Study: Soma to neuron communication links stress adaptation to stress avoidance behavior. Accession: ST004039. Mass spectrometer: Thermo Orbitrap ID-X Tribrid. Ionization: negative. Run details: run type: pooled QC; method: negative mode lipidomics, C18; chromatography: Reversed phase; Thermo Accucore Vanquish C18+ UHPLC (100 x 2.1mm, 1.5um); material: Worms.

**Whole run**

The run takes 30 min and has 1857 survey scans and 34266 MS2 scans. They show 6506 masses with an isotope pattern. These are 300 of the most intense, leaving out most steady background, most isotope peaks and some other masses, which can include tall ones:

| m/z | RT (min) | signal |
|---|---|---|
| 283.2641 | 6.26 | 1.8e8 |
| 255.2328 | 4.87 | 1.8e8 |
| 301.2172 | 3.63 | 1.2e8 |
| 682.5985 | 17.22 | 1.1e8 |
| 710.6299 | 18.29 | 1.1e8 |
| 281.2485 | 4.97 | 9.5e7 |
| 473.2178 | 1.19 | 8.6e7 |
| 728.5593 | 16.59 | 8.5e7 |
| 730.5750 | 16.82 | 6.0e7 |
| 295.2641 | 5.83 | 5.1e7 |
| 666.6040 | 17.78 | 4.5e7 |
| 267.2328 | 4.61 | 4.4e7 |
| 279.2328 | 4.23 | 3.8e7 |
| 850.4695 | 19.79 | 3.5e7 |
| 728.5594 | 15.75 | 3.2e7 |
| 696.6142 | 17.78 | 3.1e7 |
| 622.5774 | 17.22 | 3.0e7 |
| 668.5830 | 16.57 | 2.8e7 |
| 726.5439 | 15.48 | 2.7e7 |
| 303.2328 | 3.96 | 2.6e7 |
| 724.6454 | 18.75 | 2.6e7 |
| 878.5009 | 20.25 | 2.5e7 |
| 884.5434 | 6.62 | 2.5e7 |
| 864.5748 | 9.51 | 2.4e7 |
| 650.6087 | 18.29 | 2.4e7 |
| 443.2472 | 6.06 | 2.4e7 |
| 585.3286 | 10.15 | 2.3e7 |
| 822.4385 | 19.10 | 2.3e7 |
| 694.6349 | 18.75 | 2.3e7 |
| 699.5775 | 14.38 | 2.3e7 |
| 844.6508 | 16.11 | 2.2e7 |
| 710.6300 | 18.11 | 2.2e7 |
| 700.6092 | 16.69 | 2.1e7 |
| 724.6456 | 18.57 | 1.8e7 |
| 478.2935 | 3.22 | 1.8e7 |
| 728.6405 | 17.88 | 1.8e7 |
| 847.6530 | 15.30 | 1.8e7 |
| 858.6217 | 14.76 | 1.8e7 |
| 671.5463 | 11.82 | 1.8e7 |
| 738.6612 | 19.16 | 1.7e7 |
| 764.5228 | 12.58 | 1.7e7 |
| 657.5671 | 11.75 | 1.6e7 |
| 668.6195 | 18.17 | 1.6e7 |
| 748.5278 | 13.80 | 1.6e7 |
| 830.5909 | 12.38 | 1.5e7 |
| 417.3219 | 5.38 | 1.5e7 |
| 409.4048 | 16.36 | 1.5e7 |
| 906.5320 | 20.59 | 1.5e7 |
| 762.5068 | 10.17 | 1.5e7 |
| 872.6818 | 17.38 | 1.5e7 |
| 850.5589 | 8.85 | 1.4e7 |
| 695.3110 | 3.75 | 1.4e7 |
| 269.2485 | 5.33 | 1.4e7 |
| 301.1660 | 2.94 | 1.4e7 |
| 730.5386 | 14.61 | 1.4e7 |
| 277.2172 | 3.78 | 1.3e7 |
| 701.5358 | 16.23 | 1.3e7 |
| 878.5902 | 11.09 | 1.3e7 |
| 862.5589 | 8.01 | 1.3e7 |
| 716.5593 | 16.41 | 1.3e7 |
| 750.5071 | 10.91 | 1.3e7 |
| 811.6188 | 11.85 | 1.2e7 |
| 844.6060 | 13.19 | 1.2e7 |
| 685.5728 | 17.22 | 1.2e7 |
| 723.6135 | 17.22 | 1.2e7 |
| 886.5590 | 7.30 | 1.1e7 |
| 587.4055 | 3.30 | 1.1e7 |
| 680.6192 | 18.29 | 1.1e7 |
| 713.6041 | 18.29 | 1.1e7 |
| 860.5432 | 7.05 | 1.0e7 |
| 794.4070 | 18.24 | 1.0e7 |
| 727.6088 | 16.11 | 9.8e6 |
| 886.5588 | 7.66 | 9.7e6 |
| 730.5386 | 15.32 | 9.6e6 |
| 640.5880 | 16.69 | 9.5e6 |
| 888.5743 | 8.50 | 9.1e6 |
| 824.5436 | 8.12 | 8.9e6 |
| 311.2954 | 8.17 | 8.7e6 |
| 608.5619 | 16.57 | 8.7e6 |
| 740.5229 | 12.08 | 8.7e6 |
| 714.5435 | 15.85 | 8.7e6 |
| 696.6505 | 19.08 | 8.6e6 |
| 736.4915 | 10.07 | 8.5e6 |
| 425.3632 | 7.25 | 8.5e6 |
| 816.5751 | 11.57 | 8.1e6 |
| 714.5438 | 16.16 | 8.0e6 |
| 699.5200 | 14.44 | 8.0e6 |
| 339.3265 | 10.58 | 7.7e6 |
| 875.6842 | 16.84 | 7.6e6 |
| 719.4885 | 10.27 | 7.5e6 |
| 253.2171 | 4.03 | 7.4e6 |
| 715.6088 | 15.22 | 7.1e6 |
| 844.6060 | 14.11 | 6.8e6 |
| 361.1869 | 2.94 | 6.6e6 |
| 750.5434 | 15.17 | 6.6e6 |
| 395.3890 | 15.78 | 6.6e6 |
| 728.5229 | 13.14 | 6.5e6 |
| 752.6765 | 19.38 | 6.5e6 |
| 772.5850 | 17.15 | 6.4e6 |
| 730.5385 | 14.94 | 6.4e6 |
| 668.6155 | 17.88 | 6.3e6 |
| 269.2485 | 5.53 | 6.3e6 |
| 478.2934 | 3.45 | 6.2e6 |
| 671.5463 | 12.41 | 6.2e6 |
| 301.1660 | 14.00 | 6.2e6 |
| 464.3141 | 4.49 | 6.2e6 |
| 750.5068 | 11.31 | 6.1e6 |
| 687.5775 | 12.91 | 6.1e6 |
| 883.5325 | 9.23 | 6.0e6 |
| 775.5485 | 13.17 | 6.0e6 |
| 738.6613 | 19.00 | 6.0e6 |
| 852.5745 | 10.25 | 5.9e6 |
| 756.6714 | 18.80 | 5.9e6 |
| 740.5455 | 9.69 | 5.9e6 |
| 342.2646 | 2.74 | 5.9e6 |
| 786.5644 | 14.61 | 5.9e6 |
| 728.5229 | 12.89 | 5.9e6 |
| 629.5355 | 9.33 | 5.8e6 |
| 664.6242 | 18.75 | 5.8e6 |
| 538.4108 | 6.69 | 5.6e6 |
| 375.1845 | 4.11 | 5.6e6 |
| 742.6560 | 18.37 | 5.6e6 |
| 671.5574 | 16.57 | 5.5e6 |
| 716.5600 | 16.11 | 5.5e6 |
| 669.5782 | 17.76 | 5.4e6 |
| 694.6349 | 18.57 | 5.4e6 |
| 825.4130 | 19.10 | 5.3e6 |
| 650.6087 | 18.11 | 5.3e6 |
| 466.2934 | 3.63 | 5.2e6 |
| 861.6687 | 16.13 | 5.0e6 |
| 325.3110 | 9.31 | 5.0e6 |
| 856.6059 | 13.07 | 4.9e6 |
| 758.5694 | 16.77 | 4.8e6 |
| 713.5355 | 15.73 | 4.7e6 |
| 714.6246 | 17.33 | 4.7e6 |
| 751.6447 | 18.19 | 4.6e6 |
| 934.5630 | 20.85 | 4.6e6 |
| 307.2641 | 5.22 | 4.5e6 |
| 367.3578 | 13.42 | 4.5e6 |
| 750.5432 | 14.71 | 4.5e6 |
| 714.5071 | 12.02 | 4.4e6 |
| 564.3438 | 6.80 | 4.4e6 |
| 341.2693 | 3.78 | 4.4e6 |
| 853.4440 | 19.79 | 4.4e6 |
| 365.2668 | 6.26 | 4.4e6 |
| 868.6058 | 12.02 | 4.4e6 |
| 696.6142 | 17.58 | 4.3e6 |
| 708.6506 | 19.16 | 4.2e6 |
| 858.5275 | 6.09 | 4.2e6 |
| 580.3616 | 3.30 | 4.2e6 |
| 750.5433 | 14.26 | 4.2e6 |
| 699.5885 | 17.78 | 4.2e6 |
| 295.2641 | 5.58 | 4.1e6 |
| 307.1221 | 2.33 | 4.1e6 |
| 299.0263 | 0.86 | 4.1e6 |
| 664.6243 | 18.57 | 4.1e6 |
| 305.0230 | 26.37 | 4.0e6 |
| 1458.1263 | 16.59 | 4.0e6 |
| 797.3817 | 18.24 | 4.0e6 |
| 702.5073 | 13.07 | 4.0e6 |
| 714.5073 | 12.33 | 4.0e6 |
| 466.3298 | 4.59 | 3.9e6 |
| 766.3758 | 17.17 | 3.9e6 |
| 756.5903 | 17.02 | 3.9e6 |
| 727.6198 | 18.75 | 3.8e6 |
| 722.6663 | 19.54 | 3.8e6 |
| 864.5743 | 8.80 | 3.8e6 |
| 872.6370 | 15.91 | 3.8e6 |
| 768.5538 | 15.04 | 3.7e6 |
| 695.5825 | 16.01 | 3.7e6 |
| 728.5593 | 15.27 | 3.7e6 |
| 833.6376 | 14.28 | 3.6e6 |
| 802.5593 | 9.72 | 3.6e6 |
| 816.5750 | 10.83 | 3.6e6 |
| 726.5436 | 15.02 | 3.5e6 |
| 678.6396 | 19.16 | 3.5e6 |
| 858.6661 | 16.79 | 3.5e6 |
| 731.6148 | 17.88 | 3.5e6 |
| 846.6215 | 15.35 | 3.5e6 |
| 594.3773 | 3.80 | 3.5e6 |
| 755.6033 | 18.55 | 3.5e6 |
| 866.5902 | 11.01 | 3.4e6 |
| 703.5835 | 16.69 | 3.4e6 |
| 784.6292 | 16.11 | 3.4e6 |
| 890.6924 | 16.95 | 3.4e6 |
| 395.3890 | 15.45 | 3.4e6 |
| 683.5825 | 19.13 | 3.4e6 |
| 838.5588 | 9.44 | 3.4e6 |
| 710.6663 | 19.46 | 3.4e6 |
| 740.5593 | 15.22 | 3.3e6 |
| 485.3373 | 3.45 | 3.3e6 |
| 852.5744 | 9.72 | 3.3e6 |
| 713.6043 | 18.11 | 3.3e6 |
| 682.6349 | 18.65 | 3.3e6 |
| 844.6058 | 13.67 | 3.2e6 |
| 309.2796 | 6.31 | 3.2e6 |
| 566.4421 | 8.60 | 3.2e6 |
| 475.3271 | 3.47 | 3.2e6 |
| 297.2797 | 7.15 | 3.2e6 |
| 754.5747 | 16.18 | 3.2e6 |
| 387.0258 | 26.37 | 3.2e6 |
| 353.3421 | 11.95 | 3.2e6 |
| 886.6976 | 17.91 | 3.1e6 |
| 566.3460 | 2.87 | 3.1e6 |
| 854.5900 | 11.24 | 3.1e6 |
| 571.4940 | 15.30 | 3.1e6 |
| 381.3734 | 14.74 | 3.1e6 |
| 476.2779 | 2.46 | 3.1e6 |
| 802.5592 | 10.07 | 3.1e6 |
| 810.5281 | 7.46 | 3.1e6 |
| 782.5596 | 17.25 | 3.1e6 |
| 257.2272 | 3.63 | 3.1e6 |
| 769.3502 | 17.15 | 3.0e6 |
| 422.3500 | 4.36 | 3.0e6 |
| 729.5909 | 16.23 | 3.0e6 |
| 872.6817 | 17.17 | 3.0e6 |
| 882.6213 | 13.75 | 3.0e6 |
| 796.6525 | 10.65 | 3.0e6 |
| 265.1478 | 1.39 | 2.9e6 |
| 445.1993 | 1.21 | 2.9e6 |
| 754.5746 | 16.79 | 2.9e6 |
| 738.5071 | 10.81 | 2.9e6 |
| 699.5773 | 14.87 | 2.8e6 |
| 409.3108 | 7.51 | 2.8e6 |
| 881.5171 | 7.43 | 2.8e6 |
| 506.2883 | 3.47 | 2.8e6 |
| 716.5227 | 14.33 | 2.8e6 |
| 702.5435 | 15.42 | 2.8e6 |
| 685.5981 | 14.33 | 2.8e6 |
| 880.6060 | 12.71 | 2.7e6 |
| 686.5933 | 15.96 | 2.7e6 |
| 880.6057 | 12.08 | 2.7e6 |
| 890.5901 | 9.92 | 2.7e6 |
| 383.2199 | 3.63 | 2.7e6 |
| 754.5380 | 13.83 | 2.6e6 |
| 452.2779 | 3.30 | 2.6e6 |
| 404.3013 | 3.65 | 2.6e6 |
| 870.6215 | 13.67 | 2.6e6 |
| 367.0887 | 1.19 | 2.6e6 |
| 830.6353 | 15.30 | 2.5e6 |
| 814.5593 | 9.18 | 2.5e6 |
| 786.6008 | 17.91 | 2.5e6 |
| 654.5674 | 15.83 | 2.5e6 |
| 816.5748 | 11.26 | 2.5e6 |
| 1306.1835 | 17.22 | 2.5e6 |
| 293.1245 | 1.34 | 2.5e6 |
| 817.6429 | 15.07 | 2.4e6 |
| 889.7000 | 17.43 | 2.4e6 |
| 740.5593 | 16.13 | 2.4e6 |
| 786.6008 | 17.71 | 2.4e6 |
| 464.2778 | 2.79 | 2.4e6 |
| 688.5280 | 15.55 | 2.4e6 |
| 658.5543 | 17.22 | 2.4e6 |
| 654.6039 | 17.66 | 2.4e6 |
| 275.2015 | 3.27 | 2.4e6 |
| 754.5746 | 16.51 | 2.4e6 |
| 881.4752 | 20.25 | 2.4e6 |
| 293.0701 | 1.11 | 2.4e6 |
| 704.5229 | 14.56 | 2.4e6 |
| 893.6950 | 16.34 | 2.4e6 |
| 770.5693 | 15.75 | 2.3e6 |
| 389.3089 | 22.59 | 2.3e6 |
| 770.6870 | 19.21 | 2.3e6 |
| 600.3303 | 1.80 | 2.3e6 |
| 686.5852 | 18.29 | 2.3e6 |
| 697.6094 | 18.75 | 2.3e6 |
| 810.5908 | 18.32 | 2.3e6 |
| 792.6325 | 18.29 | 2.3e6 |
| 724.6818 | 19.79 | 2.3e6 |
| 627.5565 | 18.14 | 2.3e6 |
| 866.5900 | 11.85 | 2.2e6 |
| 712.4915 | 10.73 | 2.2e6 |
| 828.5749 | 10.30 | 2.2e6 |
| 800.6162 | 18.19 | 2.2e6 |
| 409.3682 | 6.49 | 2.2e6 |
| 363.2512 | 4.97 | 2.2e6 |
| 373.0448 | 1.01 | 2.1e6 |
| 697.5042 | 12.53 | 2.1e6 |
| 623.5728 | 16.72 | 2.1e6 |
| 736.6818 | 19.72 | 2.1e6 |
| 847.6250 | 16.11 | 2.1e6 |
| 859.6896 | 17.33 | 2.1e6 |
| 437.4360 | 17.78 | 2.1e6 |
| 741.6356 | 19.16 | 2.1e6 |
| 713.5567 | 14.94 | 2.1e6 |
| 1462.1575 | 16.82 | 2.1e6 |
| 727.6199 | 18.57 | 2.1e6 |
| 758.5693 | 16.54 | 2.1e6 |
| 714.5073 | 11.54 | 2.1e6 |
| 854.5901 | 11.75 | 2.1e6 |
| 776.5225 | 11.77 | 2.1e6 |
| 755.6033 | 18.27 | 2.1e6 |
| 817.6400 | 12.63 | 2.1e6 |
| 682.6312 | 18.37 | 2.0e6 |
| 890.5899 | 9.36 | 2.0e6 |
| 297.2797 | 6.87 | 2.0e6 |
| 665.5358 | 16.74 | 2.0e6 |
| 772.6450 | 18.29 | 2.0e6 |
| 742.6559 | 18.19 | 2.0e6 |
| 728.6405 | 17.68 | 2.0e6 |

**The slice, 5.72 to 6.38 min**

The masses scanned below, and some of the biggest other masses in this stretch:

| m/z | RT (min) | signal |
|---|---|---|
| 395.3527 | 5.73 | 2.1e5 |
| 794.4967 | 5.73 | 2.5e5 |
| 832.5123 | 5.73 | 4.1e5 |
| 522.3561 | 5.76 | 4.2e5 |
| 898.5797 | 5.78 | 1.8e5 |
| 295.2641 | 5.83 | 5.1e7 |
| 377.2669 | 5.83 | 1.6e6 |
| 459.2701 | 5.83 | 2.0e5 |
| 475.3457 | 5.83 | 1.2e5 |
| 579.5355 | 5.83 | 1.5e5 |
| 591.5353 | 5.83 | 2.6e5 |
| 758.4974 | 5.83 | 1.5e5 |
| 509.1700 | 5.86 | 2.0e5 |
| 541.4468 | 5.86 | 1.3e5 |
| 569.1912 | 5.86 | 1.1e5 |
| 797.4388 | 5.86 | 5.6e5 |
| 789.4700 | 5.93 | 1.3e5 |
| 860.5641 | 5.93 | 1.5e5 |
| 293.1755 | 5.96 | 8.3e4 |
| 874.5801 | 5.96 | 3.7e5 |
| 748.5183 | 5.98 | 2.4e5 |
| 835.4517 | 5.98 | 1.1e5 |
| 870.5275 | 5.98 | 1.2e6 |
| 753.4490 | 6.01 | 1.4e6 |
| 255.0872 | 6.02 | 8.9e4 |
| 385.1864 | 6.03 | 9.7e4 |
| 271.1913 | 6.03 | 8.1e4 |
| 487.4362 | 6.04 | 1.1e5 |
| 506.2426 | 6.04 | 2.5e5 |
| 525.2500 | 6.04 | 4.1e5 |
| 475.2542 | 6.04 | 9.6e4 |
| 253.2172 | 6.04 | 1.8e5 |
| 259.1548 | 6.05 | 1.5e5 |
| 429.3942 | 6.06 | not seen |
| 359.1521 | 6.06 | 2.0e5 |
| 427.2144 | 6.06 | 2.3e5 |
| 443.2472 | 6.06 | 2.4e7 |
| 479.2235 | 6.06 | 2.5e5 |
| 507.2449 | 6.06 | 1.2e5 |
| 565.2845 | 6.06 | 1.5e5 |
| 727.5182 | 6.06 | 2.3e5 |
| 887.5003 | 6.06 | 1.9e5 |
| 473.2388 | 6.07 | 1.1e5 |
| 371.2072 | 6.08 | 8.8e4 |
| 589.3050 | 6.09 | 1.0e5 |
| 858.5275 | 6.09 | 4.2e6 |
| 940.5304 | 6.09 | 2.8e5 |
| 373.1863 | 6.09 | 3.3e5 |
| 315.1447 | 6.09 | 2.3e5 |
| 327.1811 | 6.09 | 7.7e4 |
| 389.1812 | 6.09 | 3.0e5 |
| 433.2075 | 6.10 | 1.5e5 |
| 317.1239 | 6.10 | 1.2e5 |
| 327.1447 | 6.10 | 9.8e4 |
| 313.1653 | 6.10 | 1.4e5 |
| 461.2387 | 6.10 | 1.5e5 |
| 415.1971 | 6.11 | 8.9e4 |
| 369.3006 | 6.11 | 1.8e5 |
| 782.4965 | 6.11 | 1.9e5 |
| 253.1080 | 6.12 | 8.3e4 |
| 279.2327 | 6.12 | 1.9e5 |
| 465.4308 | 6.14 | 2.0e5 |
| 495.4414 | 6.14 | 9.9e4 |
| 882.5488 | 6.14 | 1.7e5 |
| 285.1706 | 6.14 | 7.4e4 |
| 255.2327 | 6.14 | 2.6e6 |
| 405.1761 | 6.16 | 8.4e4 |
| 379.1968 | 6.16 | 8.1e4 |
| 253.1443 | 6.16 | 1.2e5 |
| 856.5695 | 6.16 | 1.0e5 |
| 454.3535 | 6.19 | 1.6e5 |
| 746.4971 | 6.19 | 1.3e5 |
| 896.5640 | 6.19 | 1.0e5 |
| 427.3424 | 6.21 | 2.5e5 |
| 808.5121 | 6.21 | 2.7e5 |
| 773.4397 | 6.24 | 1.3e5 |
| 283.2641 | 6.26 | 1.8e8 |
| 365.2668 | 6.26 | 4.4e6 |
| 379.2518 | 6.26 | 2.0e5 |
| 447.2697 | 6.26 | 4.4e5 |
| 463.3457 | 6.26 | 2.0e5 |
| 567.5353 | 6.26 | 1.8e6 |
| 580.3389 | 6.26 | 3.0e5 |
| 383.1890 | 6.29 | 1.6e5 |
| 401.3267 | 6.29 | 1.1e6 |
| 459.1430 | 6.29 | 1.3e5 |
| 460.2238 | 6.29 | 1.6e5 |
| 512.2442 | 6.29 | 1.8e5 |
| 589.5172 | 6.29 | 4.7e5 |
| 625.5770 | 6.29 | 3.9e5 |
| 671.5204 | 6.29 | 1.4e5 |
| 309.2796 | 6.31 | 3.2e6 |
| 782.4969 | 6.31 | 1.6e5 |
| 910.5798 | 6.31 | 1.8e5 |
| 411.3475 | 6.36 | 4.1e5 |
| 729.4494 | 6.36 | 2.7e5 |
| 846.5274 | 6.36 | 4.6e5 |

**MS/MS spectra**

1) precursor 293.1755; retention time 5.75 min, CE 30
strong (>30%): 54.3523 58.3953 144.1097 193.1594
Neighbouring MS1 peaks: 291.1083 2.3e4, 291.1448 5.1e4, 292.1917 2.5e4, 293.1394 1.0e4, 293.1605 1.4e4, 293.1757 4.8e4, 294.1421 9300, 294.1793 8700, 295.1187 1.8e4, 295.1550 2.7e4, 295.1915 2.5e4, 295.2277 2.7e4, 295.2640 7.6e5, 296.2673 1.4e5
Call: The ion is C17H25O4-. This scan alone may not settle the call. Some main peaks are unassigned, so the spectrum may be mixed.

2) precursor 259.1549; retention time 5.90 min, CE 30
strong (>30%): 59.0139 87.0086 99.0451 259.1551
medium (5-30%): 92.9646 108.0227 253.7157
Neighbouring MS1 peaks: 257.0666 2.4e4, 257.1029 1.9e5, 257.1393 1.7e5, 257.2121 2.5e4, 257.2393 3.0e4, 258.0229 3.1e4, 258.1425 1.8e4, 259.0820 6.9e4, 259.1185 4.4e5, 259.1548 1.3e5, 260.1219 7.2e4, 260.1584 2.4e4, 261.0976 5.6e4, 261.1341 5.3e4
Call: The ion is C13H23O5-. Estimated probability 0.99.
Assigned peaks:
- 259.1551 C13H23O5- (precursor)
- 99.0451 C5H7O2-
- 87.0086 C3H3O3-
- 59.0139 C2H3O2-

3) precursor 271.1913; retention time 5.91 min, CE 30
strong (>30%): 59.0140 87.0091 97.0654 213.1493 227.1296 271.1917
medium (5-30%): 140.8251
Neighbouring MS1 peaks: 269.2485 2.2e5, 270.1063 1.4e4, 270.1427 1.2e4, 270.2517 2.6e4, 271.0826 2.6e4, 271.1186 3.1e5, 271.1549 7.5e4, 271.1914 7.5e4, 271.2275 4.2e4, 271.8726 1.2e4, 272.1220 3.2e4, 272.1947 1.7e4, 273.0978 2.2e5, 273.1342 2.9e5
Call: The ion is C15H27O4-. Estimated probability 0.99.
Assigned peaks:
- 271.1917 C15H27O4- (precursor)
- 227.1296 C12H19O4- (C3H8 lost)
- 213.1493 C12H21O3- (C3H6O lost)
- 97.0654 C6H9O-
- 87.0091 C3H3O3-
- 59.0140 C2H3O2-

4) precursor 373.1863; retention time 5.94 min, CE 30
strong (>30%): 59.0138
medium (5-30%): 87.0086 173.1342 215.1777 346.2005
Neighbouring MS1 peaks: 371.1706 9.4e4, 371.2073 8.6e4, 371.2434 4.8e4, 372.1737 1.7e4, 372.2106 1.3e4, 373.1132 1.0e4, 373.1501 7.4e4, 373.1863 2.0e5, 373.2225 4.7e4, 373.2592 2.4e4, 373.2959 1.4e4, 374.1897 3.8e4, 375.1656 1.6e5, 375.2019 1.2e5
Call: The ion is C18H29O8-. Estimated probability 0.97.
Assigned peaks:
- 173.1342 C13H17-
- 87.0086 C3H3O3-
- 59.0138 C2H3O2-

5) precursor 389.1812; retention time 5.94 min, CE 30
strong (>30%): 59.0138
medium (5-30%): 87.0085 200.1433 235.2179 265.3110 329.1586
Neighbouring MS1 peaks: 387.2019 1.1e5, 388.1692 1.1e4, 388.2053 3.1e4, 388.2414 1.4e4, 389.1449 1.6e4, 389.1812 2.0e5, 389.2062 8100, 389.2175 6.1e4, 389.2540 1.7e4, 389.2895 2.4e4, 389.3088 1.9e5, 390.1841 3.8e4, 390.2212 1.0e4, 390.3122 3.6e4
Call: The ion is C18H29O9-. Estimated probability 0.98.
Assigned peaks:
- 87.0085 C3H3O3-
- 59.0138 C2H3O2-

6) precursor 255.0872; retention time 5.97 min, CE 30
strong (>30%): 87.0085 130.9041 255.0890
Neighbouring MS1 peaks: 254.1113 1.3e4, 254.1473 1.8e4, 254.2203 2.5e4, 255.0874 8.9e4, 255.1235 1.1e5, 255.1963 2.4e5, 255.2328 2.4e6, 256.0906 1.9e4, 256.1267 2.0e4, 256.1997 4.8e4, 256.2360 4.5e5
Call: The ion is C12H15O6-. This scan alone may not settle the call. Estimated probability 0.95. The spectrum may be mixed.
Assigned peaks:
- 255.0890 C12H15O6- (precursor)
- 87.0085 C3H3O3-

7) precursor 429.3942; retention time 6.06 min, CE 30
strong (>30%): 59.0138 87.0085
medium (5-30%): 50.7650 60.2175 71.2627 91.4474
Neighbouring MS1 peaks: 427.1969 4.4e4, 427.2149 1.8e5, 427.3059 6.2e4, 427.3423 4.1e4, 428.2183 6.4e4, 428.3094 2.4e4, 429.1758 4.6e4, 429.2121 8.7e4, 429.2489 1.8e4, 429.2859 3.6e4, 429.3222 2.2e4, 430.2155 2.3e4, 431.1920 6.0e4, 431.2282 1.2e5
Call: Ion formula probably C26H53O4-. Estimated probability 0.66.
Assigned peaks:
- 87.0085 C3H3O3-
- 59.0138 C2H3O2-

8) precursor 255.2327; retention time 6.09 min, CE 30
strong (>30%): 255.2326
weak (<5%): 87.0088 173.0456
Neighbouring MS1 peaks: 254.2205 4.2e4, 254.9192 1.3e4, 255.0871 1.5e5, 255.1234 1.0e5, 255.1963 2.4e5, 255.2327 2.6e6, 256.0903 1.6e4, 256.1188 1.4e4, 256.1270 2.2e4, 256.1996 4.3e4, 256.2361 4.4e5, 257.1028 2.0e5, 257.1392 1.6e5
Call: The ion is C16H31O2-. This scan alone may not settle the call.

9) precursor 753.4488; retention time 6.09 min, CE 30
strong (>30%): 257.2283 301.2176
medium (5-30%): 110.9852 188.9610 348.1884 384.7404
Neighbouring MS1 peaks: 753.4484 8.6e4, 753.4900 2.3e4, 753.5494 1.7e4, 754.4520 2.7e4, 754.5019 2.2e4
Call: Tentatively CCC=CCC=CCC=CCC=CCC=CCCCC(=O)OCC(COP(=O)(O)OC)OC(=O)CCCC=CCC=CCC=CCC=CCC=CCC or a related isomer (C44H67O8P, [M-H]-). Estimated probability 0.60. Likely class: Glycerophospholipids.
Assigned peaks:
- 348.1884 C27H24-•
- 301.2176 C20H29O2-
- 257.2283 C19H29-
- 110.9852 CH4O4P-

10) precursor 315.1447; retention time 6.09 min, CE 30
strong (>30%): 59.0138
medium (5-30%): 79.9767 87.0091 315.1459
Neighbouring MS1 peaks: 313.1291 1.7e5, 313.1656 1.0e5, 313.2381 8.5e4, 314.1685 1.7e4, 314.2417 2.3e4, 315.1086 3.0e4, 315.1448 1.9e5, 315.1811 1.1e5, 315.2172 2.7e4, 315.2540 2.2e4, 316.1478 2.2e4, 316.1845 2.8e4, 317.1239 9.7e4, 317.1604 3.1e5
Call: The ion is C15H23O7-. This scan alone may not settle the call. Estimated probability 0.93.
Assigned peaks:
- 315.1459 C15H23O7- (precursor)
- 87.0091 C3H3O3-
- 59.0138 C2H3O2-

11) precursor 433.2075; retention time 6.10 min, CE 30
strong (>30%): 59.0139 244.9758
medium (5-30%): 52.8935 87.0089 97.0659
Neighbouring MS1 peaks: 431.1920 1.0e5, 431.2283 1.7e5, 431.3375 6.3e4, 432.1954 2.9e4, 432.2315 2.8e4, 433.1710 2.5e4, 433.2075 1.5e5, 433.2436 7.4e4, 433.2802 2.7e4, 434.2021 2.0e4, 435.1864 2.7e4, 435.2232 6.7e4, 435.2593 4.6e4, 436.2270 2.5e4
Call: The ion is C20H33O10-. This scan alone may not settle the call. Estimated probability 0.96.
Assigned peaks:
- 97.0659 C6H9O-
- 87.0089 C3H3O3-
- 59.0139 C2H3O2-

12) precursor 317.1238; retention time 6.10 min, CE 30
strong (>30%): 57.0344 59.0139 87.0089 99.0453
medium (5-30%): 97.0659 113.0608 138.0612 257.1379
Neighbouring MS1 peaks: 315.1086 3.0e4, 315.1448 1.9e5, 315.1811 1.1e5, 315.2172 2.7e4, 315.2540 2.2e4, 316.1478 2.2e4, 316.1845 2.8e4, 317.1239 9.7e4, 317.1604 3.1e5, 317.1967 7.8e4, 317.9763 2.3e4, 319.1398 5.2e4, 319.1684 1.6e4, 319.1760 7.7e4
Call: Ion formula probably C14H21O8-. Estimated probability 0.57. The spectrum may be mixed.
Assigned peaks:
- 113.0608 C6H9O2-
- 99.0453 C5H7O2-
- 97.0659 C6H9O-
- 87.0089 C3H3O3-
- 59.0139 C2H3O2-
- 57.0344 C3H5O-

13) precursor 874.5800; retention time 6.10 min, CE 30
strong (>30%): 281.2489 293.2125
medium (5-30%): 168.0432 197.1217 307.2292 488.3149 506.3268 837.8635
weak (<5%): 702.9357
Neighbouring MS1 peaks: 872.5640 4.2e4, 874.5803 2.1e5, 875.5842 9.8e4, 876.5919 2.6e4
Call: Likely the lipid PC 36:3;O2 (C44H82NO10P, [M+CH3COO]-). Estimated probability 0.76.
Assigned peaks:
- 488.3149 C25H47NO6P-
- 293.2125 C18H29O3-
- 281.2489 C18H33O2-
- 168.0432 C4H11NO4P-

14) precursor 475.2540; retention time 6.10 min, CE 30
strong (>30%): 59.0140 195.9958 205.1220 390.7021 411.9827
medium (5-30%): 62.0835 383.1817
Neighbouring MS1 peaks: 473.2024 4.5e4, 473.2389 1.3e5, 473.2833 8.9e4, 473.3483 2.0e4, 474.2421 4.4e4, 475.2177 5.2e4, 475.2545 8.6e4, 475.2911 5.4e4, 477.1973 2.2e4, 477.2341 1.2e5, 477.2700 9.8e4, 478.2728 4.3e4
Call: The ion is C23H39O10-. This scan alone may not settle the call. Some main peaks are unassigned, so the spectrum may be mixed. The spectrum may be mixed.

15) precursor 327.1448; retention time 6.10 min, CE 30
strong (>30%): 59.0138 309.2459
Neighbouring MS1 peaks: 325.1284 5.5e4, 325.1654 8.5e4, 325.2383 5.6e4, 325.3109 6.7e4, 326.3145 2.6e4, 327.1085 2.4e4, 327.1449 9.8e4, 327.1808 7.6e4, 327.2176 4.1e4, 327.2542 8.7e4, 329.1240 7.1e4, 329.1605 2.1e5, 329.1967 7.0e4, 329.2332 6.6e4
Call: Ion formula probably C16H23O7-. This scan alone may not settle the call. Estimated probability 0.86. The spectrum may be mixed.
Assigned peaks:
- 59.0138 C2H3O2-

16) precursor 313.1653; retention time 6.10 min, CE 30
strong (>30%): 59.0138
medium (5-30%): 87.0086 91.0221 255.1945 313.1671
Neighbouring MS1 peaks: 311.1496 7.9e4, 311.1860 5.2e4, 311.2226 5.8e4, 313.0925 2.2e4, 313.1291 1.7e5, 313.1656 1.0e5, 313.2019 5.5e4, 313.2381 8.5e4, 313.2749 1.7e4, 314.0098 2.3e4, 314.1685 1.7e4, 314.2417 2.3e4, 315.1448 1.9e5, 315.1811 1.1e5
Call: The ion is C16H25O6-. This scan alone may not settle the call. Estimated probability 0.91. The spectrum may be mixed.
Assigned peaks:
- 313.1671 C16H25O6- (precursor)
- 87.0086 C3H3O3-
- 59.0138 C2H3O2-

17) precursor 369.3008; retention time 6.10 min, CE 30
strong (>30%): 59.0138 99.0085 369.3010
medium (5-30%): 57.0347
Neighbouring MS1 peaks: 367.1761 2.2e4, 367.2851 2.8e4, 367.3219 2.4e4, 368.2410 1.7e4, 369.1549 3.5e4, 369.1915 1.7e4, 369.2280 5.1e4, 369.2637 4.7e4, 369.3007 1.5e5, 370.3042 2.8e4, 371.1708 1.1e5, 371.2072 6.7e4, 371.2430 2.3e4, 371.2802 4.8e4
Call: Likely formula C22H42O4 ([M-H]-, ion C22H41O4-). Estimated probability 0.87. The spectrum may be mixed.
Structure candidates for C22H42O4 [M-H]-, most likely first:
- 4-octadecoxy-4-oxobutanoic acid, CCCCCCCCCCCCCCCCCCOC(=O)CCC(=O)O: 0.29
- 4-(16-methylheptadecoxy)-4-oxobutanoic acid, CC(C)CCCCCCCCCCCCCCCOC(=O)CCC(=O)O: 0.15
- 4-octadecan-9-yloxy-4-oxobutanoic acid, CCCCCCCCCC(CCCCCCCC)OC(=O)CCC(=O)O: 0.05
- something else: 0.51
Assigned peaks:
- 369.3010 C22H41O4- (precursor)
- 99.0085 C4H3O3-
- 59.0138 C2H3O2-
- 57.0347 C3H5O-

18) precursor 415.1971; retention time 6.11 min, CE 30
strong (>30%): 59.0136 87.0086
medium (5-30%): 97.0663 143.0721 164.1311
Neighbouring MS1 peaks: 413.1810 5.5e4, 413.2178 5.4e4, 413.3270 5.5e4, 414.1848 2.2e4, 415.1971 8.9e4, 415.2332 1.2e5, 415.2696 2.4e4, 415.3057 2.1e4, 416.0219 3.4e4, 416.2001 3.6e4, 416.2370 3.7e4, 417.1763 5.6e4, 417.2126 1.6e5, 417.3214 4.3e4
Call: The ion is C20H31O9-. This scan alone may not settle the call. Estimated probability 0.94. The spectrum may be mixed.
Assigned peaks:
- 143.0721 C7H11O3-
- 97.0663 C6H9O-
- 87.0086 C3H3O3-
- 59.0136 C2H3O2-

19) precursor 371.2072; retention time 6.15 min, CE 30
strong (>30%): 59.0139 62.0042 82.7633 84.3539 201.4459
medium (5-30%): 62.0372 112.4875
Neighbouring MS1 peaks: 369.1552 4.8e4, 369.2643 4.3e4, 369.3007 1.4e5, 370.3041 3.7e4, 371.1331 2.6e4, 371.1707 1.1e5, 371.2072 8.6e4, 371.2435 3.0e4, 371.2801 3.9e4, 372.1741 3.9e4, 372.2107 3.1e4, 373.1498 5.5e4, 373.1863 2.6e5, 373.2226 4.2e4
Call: Ion formula probably C19H31O7-. Some main peaks are unassigned, so the spectrum may be mixed. The spectrum may be mixed.

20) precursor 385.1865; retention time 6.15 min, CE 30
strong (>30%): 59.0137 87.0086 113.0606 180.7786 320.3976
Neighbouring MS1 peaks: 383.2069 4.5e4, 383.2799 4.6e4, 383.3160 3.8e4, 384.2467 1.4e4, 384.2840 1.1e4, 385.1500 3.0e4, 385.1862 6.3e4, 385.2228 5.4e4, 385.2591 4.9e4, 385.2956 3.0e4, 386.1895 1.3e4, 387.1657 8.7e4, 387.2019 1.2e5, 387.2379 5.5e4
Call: Ion formula probably C19H29O8-. Estimated probability 0.51. The spectrum may be mixed.
Assigned peaks:
- 113.0606 C6H9O2-
- 87.0086 C3H3O3-
- 59.0137 C2H3O2-

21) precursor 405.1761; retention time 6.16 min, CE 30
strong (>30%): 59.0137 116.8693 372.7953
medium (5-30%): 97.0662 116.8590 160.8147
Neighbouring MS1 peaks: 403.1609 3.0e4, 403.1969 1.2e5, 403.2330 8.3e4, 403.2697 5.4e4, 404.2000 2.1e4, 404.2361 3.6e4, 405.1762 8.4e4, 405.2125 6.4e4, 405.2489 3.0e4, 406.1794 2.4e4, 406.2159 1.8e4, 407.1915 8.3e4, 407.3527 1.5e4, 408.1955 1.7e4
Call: The ion is C18H29O10-. This scan alone may not settle the call. Estimated probability 0.95. The spectrum may be mixed.
Assigned peaks:
- 97.0662 C6H9O-
- 59.0137 C2H3O2-

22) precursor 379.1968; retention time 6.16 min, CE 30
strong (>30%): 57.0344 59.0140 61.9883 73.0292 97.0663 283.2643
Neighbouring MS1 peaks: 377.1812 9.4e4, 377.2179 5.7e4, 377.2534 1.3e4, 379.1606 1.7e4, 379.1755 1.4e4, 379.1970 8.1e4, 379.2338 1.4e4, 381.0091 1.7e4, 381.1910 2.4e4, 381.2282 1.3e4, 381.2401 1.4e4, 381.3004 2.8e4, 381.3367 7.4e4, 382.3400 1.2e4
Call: The ion is C17H31O9-. This ion alone may not settle the call. Estimated probability 0.90.
Assigned peaks:
- 97.0663 C6H9O-
- 73.0292 C3H5O2-
- 59.0140 C2H3O2-
- 57.0344 C3H5O-

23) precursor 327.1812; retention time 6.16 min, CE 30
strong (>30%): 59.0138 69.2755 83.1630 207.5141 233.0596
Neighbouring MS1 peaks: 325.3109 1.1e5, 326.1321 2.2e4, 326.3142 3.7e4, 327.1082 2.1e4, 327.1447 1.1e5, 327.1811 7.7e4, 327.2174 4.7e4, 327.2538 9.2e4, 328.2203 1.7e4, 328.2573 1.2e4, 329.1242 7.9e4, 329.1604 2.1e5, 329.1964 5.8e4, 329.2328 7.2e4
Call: The ion is C17H27O6-. This scan alone may not settle the call. The spectrum may be mixed.

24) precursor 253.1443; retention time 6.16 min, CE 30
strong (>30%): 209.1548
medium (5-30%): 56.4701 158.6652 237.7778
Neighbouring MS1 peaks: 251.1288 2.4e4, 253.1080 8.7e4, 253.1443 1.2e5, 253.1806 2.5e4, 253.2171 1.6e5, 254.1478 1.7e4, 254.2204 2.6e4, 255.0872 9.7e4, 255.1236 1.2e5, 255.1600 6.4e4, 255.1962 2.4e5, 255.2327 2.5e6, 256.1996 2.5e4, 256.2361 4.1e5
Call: Likely formula C14H22O4 ([M-H]-, ion C14H21O4-). This scan alone may not settle the call. Estimated probability 0.74. The spectrum may be mixed.
Structure candidates for C14H22O4 [M-H]-, most likely first:
- C=C1C(=O)OC(CCCCCCCC)C1C(=O)O: 0.25
- something else: 0.75
Assigned peaks:
- 209.1548 C13H21O2- (CO2 lost)

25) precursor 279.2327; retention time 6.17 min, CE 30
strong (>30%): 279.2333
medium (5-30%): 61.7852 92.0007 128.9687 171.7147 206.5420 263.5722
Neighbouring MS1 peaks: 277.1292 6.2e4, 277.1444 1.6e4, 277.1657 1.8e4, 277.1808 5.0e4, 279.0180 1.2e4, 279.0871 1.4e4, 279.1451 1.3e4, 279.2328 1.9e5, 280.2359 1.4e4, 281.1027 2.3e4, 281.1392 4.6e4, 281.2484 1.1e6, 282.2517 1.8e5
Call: The ion is C18H31O2-. Possibly formed in the source.

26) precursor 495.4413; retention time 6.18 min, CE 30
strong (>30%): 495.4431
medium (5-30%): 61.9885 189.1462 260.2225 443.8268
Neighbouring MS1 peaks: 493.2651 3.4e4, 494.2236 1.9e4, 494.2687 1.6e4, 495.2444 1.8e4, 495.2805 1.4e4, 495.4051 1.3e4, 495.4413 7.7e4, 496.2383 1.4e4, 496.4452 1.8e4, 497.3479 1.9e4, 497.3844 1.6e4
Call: Ion formula probably C31H59O4-. This scan alone may not settle the call.

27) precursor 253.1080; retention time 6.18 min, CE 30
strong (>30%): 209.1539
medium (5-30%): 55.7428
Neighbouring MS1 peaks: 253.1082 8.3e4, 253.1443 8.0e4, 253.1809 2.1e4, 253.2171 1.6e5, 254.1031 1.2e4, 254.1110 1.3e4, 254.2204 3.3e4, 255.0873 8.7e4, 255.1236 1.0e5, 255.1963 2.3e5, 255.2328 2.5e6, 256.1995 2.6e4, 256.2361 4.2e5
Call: Ion formula probably C13H17O5-. This ion alone may not settle the call. The spectrum may be mixed.

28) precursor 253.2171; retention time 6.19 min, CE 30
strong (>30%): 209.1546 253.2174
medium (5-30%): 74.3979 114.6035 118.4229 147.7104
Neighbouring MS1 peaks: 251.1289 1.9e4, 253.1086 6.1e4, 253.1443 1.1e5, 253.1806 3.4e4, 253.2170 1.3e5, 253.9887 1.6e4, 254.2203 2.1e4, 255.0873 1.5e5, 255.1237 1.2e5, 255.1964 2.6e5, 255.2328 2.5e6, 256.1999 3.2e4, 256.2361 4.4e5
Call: A weak lead: FA 16:1, C16H30O2, [M-H]-. This scan alone may not settle the call. Estimated probability 0.52. The spectrum may be mixed.
Assigned peaks:
- 253.2174 C16H29O2- (precursor)
- 209.1546 C13H21O2- (C3H8 lost)

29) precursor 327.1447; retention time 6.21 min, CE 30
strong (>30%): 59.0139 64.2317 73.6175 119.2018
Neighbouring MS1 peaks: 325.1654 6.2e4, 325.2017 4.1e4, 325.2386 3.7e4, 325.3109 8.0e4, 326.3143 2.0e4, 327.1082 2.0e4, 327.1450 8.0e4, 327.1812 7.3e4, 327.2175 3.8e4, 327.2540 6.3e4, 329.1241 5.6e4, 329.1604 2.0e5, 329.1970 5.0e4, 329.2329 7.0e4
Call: Ion formula probably C16H23O7-. This scan alone may not settle the call. The spectrum may be mixed.

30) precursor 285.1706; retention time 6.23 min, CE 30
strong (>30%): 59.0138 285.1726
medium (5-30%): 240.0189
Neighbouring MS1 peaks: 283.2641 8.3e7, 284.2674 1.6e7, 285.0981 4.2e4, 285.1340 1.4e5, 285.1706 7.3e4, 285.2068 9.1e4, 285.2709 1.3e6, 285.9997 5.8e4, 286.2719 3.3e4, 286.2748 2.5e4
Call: Ion formula probably C15H25O5-. This scan alone may not settle the call. Estimated probability 0.86. The spectrum may be mixed.
Assigned peaks:
- 285.1726 C15H25O5- (precursor)
- 59.0138 C2H3O2-

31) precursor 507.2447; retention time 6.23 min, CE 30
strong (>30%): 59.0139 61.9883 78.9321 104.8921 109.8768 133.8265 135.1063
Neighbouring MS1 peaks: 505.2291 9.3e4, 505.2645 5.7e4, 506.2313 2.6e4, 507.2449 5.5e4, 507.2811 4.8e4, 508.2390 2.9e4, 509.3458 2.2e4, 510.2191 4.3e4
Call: Ion formula probably C23H39O12-. This ion alone may not settle the call. Some main peaks are unassigned, so the spectrum may be mixed.

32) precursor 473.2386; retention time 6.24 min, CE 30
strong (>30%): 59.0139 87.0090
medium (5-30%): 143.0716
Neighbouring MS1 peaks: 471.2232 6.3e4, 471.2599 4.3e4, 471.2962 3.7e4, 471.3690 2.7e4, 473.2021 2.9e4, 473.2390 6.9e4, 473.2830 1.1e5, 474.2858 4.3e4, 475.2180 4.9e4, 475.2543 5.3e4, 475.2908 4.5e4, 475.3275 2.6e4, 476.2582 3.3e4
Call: Ion formula probably C23H37O10-. This ion alone may not settle the call. Estimated probability 0.87. The spectrum may be mixed.
Assigned peaks:
- 143.0716 C7H11O3-
- 87.0090 C3H3O3-
- 59.0139 C2H3O2-

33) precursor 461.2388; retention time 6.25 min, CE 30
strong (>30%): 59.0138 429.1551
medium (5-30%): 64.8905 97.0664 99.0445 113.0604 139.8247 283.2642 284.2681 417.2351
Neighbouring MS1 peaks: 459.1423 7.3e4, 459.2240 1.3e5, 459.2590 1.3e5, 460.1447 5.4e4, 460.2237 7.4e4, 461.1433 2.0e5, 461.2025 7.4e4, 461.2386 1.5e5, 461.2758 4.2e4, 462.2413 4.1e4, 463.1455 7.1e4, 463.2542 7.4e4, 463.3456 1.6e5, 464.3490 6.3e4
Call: Ion formula probably C22H37O10-. This scan alone may not settle the call. Some main peaks are unassigned, so the spectrum may be mixed. The spectrum may be mixed.

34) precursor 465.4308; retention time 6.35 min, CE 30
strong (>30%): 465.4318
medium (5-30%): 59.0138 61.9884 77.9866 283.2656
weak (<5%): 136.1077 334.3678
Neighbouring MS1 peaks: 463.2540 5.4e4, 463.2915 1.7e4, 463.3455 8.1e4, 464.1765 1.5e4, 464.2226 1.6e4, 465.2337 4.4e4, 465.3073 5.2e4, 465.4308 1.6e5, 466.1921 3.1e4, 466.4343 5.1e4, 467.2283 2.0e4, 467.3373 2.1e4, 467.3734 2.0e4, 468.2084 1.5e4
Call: Ion formula probably C30H57O3-.

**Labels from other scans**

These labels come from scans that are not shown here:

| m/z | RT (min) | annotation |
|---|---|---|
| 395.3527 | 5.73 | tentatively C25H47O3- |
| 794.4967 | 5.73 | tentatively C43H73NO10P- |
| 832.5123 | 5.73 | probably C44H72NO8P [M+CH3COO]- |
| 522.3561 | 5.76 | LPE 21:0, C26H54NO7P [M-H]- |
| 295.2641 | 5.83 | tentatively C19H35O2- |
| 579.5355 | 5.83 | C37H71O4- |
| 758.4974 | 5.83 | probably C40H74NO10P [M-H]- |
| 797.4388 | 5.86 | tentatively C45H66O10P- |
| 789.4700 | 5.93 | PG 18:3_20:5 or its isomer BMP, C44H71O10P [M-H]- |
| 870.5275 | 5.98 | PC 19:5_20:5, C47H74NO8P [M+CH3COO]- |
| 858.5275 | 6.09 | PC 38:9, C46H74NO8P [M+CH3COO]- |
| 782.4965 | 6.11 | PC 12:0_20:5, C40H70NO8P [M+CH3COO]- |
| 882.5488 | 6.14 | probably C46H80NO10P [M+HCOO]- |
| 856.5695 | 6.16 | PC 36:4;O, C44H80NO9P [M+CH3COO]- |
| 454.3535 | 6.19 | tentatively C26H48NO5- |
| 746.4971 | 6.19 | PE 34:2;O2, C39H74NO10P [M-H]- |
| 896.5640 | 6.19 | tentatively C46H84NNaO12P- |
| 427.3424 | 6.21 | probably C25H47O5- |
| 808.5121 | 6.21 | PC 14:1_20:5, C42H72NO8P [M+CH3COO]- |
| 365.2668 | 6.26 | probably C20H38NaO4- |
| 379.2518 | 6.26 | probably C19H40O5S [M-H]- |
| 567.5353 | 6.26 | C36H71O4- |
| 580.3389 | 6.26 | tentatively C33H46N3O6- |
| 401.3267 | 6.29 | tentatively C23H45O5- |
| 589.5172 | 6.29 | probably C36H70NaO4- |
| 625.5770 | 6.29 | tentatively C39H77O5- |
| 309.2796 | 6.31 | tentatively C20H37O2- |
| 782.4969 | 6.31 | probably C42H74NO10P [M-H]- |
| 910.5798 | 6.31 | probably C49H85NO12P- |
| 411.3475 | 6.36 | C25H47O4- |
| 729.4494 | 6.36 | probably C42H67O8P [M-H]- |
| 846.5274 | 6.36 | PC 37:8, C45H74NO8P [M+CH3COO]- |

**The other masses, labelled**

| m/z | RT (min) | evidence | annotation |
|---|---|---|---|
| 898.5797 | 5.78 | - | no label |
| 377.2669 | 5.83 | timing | probably [M-H+CH3COONa]- of the molecule that gives 295.2641 (tentatively C19H36O2) |
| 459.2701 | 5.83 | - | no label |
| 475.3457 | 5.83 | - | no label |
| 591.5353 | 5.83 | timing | probably [2M-H]- of the molecule that gives 295.2641 (tentatively C19H36O2) |
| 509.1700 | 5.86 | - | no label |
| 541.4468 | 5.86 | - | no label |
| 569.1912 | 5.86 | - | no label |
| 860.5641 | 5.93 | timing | probably [M+HCOO]- of the molecule that gives 874.5801 (likely PC 36:3;O2) |
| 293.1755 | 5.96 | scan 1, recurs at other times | probably C17H25O4- (the spectrum may be mixed) (perhaps background, or a peak's tail) |
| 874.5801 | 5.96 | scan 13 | likely PC 36:3;O2, C44H82NO10P [M+CH3COO]- |
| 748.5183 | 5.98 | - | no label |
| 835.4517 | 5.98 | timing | probably [M-H+CH3COONa]- of the molecule that gives 753.4490 (C44H67O8P) |
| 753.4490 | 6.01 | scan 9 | tentatively CCC=CCC=CCC=CCC=CCC=CCCCC(=O)OCC(COP(=O)(O)OC)OC(=O)CCCC=CCC=CCC=CCC=CCC=CCC or an isomer, C44H67O8P [M-H]- |
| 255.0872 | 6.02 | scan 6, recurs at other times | probably C12H15O6- (the spectrum may be mixed) (perhaps background, or a peak's tail) |
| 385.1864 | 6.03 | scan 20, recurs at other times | tentatively C19H29O8- (the spectrum may be mixed) (perhaps background, or a peak's tail) |
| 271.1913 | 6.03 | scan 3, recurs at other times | C15H27O4- (perhaps background, or a peak's tail) |
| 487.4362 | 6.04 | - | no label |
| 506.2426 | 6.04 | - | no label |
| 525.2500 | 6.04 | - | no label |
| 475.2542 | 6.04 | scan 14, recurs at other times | probably C23H39O10- (the spectrum may be mixed) (perhaps background, or a peak's tail) |
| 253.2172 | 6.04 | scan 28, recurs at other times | tentatively FA 16:1, C16H30O2 [M-H]- (the spectrum may be mixed) (perhaps background, or a peak's tail) |
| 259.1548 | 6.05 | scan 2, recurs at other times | C13H23O5- (perhaps background, or a peak's tail) |
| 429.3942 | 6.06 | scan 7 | tentatively C26H53O4- (not in the survey scan, so doubtful) |
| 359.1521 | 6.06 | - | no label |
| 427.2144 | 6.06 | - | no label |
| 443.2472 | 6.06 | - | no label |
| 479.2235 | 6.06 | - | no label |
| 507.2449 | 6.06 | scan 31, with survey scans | probably an isotope peak of 506.2426, and not the ion that its scan alone suggests |
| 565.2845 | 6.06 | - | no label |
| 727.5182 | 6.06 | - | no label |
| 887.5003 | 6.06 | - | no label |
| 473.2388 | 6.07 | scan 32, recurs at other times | tentatively C23H37O10- (the spectrum may be mixed) (perhaps background, or a peak's tail) |
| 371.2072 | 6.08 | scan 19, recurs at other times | tentatively C19H31O7- (the spectrum may be mixed) (perhaps background, or a peak's tail) |
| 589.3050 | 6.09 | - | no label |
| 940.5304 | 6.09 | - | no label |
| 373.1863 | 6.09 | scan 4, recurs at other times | C18H29O8- (perhaps background, or a peak's tail) |
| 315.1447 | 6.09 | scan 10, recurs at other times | probably C15H23O7- (perhaps background, or a peak's tail) |
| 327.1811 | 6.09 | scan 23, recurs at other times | probably C17H27O6- (the spectrum may be mixed) (perhaps background, or a peak's tail) |
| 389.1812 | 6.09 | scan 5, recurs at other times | C18H29O9- (perhaps background, or a peak's tail) |
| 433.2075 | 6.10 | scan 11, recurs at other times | probably C20H33O10- (perhaps background, or a peak's tail) |
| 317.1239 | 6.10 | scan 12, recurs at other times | tentatively C14H21O8- (the spectrum may be mixed) (perhaps background, or a peak's tail) |
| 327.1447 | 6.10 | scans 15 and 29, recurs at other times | tentatively C16H23O7- (the spectrum may be mixed) (perhaps background, or a peak's tail) |
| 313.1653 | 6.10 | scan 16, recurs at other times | probably C16H25O6- (the spectrum may be mixed) (perhaps background, or a peak's tail) |
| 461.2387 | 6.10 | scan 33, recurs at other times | tentatively C22H37O10- (the spectrum may be mixed) (perhaps background, or a peak's tail) |
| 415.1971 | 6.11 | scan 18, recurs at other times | probably C20H31O9- (the spectrum may be mixed) (perhaps background, or a peak's tail) |
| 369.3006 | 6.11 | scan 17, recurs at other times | probably C22H42O4 [M-H]- (the spectrum may be mixed) (perhaps background, or a peak's tail) |
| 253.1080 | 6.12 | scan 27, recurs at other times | tentatively C13H17O5- (the spectrum may be mixed) (perhaps background, or a peak's tail) |
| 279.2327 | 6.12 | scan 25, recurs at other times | probably C18H31O2- (perhaps background, or a peak's tail) |
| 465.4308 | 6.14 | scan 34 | tentatively C30H57O3- |
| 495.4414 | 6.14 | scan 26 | tentatively C31H59O4- |
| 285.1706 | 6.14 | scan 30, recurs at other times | tentatively C15H25O5- (the spectrum may be mixed) (perhaps background, or a peak's tail) |
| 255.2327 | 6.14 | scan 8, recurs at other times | probably C16H31O2- (perhaps background, or a peak's tail) |
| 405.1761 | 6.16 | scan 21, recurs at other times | probably C18H29O10- (the spectrum may be mixed) (perhaps background, or a peak's tail) |
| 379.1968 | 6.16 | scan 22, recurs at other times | probably C17H31O9- (perhaps background, or a peak's tail) |
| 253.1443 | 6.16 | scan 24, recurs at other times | probably C14H22O4 [M-H]- (the spectrum may be mixed) (perhaps background, or a peak's tail) |
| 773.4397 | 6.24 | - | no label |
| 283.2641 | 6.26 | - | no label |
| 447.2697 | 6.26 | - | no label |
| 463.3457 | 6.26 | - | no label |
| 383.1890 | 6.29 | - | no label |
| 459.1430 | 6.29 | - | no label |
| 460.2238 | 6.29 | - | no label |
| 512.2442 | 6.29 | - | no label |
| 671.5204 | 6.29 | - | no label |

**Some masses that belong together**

- At 5.83 min, 3 masses probably come from one molecule, C19H36O2: 295.2641 [M-H]-, 377.2669 [M-H+CH3COONa]- and 591.5353 [2M-H]-.
- At 5.96 min, 2 masses probably come from one molecule, likely PC 36:3;O2 (C44H82NO10P): 874.5801 [M+CH3COO]- and 860.5641 [M+HCOO]-.
- At 6.01 min, 2 masses probably come from one molecule, tentatively CCC=CCC=CCC=CCC=CCC=CCCCC(=O)OCC(COP(=O)(O)OC)OC(=O)CCCC=CCC=CCC=CCC=CCC=CCC or an isomer (C44H67O8P): 753.4490 [M-H]- and 835.4517 [M-H+CH3COONa]-.